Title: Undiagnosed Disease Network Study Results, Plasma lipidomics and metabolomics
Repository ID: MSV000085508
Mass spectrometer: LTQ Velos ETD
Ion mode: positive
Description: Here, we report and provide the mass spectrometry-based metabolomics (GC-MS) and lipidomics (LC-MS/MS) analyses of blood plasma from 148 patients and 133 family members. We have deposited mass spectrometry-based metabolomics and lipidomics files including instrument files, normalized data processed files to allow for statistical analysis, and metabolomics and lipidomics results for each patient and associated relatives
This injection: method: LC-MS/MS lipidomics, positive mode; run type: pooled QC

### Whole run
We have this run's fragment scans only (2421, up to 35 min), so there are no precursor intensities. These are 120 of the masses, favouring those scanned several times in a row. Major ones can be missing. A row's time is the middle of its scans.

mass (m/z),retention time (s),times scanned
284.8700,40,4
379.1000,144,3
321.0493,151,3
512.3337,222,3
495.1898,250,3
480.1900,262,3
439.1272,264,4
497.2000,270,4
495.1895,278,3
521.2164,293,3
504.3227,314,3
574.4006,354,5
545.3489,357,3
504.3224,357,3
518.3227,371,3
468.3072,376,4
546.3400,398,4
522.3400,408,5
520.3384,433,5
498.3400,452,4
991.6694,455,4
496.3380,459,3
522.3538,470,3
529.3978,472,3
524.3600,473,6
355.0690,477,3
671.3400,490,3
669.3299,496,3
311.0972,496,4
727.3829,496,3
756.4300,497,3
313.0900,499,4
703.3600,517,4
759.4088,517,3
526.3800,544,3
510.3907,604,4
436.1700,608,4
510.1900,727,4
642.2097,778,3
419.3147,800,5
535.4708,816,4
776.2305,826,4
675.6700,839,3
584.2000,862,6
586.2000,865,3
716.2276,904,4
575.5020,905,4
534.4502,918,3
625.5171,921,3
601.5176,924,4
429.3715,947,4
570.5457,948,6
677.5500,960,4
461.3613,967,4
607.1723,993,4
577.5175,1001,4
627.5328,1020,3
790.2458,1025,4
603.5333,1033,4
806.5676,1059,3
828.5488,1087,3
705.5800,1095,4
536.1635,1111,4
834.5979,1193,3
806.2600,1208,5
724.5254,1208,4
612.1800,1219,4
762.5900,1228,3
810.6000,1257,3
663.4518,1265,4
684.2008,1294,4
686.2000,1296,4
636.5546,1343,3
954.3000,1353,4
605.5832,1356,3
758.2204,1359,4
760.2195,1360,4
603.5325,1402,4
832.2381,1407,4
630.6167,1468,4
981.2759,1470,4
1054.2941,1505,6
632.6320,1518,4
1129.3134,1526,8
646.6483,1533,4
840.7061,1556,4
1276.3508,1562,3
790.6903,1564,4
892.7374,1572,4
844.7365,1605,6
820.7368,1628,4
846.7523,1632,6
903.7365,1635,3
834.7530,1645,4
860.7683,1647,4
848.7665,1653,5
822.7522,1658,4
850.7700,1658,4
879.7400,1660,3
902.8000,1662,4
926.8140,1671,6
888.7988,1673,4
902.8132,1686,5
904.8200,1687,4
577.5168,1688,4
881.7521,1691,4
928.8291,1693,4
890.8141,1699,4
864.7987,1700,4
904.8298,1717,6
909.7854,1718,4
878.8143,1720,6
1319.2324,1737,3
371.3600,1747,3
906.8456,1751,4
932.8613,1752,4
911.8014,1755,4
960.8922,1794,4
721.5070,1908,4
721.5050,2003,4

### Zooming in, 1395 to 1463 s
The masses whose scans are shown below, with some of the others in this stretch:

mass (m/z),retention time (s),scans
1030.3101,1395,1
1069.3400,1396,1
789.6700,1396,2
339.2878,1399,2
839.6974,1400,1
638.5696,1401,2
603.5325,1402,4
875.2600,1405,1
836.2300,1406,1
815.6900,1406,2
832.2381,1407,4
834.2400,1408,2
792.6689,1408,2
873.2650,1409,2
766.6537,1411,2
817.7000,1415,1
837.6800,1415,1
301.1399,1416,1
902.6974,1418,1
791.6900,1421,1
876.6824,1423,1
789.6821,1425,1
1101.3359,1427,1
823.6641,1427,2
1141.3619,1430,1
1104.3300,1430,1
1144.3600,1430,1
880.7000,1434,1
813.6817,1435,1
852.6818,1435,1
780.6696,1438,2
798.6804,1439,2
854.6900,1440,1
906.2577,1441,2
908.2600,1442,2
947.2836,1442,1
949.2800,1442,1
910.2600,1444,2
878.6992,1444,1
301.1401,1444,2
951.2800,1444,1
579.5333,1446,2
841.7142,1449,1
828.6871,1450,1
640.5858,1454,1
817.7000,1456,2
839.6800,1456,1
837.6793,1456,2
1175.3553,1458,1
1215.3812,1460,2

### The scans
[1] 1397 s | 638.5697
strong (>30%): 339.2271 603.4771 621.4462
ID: Tentative composition C39H76NO5+. A better scan would help confirm this. Much of the strong signal is not assigned to this ion.

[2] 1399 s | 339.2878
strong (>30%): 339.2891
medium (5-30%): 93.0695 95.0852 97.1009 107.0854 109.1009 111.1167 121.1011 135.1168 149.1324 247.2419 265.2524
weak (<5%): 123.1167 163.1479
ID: C21H39O3+; most likely C21H40O4 as [M+H-H2O]+. No structure assigned. (p = 0.84).
Fragment ions: m/z 339.2891 C21H39O3+ (precursor); m/z 265.2524 C18H33O+ loss of C3H6O2; m/z 247.2419 C18H31+ loss of C3H8O3; m/z 163.1479 C12H19+; m/z 149.1324 C11H17+; m/z 135.1168 C10H15+; m/z 123.1167 C9H15+; m/z 121.1011 C9H13+; m/z 111.1167 C8H15+; m/z 109.1009 C8H13+; m/z 107.0854 C8H11+; m/z 97.1009 C7H13+; m/z 95.0852 C7H11+; m/z 93.0695 C7H9+

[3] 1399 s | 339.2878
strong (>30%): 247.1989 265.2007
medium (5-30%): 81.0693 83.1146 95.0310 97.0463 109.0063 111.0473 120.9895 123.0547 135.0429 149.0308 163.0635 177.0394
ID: Composition C21H39O3+; not identified further. A better scan would help confirm this. Much of the strong signal is not assigned to this ion.

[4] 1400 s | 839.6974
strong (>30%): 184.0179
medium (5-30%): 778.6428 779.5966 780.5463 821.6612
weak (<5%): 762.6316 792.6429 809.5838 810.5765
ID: Likely the lipid SM 44:3;O2 (C49H95N2O6P, [M+H]+). A better scan would help confirm this. (p = 0.74)

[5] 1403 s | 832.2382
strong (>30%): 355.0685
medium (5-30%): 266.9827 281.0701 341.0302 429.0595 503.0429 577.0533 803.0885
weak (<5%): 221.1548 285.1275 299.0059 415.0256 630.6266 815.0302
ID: Reads as siloxane background ion. A better scan would help confirm this. (p = 0.93)

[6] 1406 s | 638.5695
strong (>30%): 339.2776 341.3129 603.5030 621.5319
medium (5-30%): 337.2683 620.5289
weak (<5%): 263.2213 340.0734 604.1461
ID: Reads as inorganic or metal-containing ion. (p = 0.80)

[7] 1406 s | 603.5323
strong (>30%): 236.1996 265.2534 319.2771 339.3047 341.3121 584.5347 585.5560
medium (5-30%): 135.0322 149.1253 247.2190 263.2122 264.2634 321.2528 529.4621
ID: Tentative composition C39H71O4+. Much of the strong signal is not assigned to this ion.

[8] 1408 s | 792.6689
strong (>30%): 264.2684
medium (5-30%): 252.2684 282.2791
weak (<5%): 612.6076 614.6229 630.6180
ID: Likely the lipid HexCer 42:2;O2 (C48H91NO8, [M+H-H2O]+). (p = 0.82).
Fragment ions: m/z 614.6229 C42H80NO+; m/z 282.2791 C18H36NO+; m/z 264.2684 C18H34N+; m/z 252.2684 C17H34N+

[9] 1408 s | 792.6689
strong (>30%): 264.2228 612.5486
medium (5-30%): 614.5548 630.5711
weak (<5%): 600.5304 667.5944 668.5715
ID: Likely the lipid HexCer 42:2;O2 (C48H91NO8, [M+H-H2O]+). A better scan would help confirm this. (p = 0.76).
Fragment ions: m/z 630.5711 C45H74O+•; m/z 612.5486 C41H72O3+•

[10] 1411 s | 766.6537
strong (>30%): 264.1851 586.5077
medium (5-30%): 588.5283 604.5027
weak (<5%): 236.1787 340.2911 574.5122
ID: Composition C46H88NO7+; not identified further. A better scan would help confirm this.

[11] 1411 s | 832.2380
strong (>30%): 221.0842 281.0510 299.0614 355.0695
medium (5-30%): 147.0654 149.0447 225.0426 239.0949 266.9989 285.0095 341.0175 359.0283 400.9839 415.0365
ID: Low-mass fragments fit 149.0447 C5H9O5+, 147.0654 C6H11O4+.

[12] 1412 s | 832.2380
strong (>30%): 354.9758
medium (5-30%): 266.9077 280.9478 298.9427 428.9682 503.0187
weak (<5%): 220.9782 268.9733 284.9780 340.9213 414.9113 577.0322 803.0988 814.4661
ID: Reads as siloxane background ion. A better scan would help confirm this. (p = 0.93)

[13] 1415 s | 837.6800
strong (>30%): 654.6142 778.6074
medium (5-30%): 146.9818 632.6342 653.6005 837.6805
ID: Likely the lipid SM 42:1;O2 (C47H95N2O6P, [M+Na]+). (p = 0.87).
Fragment ions: m/z 837.6805 C47H95N2NaO6P+ (precursor); m/z 778.6074 C44H86NNaO6P+ loss of C3H9N; m/z 654.6142 C42H81NNaO2+; m/z 632.6342 C42H82NO2+; m/z 146.9818 C2H5NaO4P+

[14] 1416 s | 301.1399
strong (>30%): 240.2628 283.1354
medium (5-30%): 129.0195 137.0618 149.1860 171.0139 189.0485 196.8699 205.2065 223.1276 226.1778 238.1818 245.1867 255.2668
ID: Composition C16H22NaO4+; not identified further. This ion alone may not settle the call.

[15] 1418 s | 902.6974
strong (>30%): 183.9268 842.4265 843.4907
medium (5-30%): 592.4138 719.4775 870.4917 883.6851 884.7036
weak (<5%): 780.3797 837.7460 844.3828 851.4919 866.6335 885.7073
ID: Tentative composition C54H97NO7P+. A better scan would help confirm this. Much of the strong signal is not assigned to this ion.

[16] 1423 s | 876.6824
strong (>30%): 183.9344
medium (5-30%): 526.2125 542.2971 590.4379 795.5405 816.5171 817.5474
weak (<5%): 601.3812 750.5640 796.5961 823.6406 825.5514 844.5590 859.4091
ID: Tentative composition C52H95NO7P+. A better scan would help confirm this. Much of the strong signal is not assigned to this ion.

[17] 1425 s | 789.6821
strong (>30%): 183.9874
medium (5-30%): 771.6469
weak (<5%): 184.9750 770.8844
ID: Tentative composition C45H94N2O6P+. A better scan would help confirm this.

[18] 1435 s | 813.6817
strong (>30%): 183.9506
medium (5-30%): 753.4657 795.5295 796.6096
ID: Tentative composition C47H94N2O6P+. A better scan would help confirm this. Much of the strong signal is not assigned to this ion.

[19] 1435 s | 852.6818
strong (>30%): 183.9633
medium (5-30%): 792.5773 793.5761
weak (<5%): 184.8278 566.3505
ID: A weak lead: PC 42:2, C50H96NO8P, [M+H-H2O]+. (p = 0.56).
Fragment ions: m/z 183.9633 C2H3NO7P+

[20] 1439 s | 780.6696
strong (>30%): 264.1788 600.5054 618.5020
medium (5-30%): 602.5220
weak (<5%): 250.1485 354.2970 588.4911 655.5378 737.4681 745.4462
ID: Composition C47H90NO7+; not identified further. A better scan would help confirm this. Much of the strong signal is not assigned to this ion.

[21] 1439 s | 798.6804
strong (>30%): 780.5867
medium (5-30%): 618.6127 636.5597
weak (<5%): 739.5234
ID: Tentative composition C47H92NO8+.

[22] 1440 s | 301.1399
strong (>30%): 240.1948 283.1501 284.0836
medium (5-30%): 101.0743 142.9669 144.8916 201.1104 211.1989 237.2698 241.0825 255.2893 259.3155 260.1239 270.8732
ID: Composition C16H22NaO4+; not identified further. This ion alone may not settle the call.

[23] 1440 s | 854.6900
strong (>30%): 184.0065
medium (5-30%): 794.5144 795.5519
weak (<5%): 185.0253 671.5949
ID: Tentative composition C50H95NO7P+. The selected precursor is its M+2 isotope peak. (p = 0.62)

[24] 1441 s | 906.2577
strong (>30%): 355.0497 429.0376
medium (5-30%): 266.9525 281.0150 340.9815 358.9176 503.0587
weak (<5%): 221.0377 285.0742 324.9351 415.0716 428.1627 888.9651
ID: Reads as siloxane background ion. A better scan would help confirm this. (p = 0.93)

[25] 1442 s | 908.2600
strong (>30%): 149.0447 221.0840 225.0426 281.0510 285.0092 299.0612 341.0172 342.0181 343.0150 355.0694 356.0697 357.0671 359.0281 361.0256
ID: Low-mass fragments fit 149.0447 C5H9O5+.

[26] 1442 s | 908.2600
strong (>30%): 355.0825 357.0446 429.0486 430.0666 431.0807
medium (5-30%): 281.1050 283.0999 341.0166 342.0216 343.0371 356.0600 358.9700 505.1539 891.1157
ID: Reads as siloxane background ion. A better scan would help confirm this. (p = 0.93)

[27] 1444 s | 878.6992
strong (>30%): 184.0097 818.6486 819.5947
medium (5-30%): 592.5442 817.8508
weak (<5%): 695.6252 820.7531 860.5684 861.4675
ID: Tentative composition C52H97NO7P+. A better scan would help confirm this. Much of the strong signal is not assigned to this ion.

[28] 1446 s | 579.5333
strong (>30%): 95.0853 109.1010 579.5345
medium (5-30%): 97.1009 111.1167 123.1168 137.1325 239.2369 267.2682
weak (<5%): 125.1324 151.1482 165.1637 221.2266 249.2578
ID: Tentative composition C37H71O4+.
Fragment ions: m/z 579.5345 C37H71O4+ (precursor); m/z 267.2682 C18H35O+; m/z 249.2578 C18H33+; m/z 239.2369 C16H31O+; m/z 221.2266 C16H29+; m/z 165.1637 C12H21+; m/z 151.1482 C11H19+; m/z 137.1325 C10H17+; m/z 125.1324 C9H17+; m/z 123.1168 C9H15+; m/z 111.1167 C8H15+; m/z 109.1010 C8H13+; m/z 97.1009 C7H13+; m/z 95.0853 C7H11+

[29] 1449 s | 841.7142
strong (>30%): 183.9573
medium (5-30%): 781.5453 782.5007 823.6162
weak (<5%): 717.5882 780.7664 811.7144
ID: Tentative composition C49H98N2O6P+. A better scan would help confirm this.

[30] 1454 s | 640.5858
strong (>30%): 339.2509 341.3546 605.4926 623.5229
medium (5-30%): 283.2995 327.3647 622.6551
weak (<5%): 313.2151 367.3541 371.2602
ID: Tentative composition C39H78NO5+. Much of the strong signal is not assigned to this ion.

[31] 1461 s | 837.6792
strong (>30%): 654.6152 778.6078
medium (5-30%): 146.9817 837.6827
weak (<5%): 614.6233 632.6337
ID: Likely the lipid SM 42:1;O2 (C47H95N2O6P, [M+Na]+). (p = 0.83).
Fragment ions: m/z 837.6827 C47H95N2NaO6P+ (precursor); m/z 778.6078 C44H86NNaO6P+ loss of C3H9N; m/z 146.9817 C2H5NaO4P+

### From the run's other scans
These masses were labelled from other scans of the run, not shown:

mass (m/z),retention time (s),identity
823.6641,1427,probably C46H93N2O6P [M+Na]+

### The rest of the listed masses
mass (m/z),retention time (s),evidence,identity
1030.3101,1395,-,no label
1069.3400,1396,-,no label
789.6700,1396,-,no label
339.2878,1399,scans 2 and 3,probably C21H40O4 [M+H-H2O]+
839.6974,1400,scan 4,"likely SM 44:3;O2, C49H95N2O6P [M+H]+"
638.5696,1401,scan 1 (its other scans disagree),tentatively C39H76NO5+ (the spectrum may be mixed)
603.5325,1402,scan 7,tentatively C39H71O4+ (the spectrum may be mixed)
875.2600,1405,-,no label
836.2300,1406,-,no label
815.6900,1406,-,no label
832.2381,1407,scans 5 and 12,probably a siloxane background ion
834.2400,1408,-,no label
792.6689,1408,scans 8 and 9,"likely HexCer 42:2;O2, C48H91NO8 [M+H-H2O]+"
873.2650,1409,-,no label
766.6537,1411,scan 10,probably C46H88NO7+
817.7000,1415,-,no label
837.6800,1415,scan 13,"likely SM 42:1;O2, C47H95N2O6P [M+Na]+"
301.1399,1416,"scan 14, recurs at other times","probably C16H22NaO4+ (perhaps background, or a peak's tail)"
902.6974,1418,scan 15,tentatively C54H97NO7P+ (the spectrum may be mixed)
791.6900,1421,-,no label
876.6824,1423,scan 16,tentatively C52H95NO7P+ (the spectrum may be mixed)
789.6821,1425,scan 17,tentatively C45H94N2O6P+
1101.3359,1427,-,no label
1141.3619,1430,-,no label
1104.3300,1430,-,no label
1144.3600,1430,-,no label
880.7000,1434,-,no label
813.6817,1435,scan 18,tentatively C47H94N2O6P+ (the spectrum may be mixed)
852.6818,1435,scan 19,"tentatively PC 42:2, C50H96NO8P [M+H-H2O]+"
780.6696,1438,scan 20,probably C47H90NO7+ (the spectrum may be mixed)
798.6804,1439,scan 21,tentatively C47H92NO8+
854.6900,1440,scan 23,perhaps an isotope peak of C50H95NO7P+
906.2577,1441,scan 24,probably a siloxane background ion
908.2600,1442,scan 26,probably a siloxane background ion
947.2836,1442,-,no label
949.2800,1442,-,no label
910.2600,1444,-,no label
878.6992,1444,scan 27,tentatively C52H97NO7P+ (the spectrum may be mixed)
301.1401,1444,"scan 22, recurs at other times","probably C16H22NaO4+ (perhaps background, or a peak's tail)"
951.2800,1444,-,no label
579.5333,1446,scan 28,tentatively C37H71O4+
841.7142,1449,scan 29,tentatively C49H98N2O6P+
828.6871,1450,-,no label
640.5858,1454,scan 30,tentatively C39H78NO5+ (the spectrum may be mixed)
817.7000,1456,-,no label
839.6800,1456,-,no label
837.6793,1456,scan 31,"likely SM 42:1;O2, C47H95N2O6P [M+Na]+"
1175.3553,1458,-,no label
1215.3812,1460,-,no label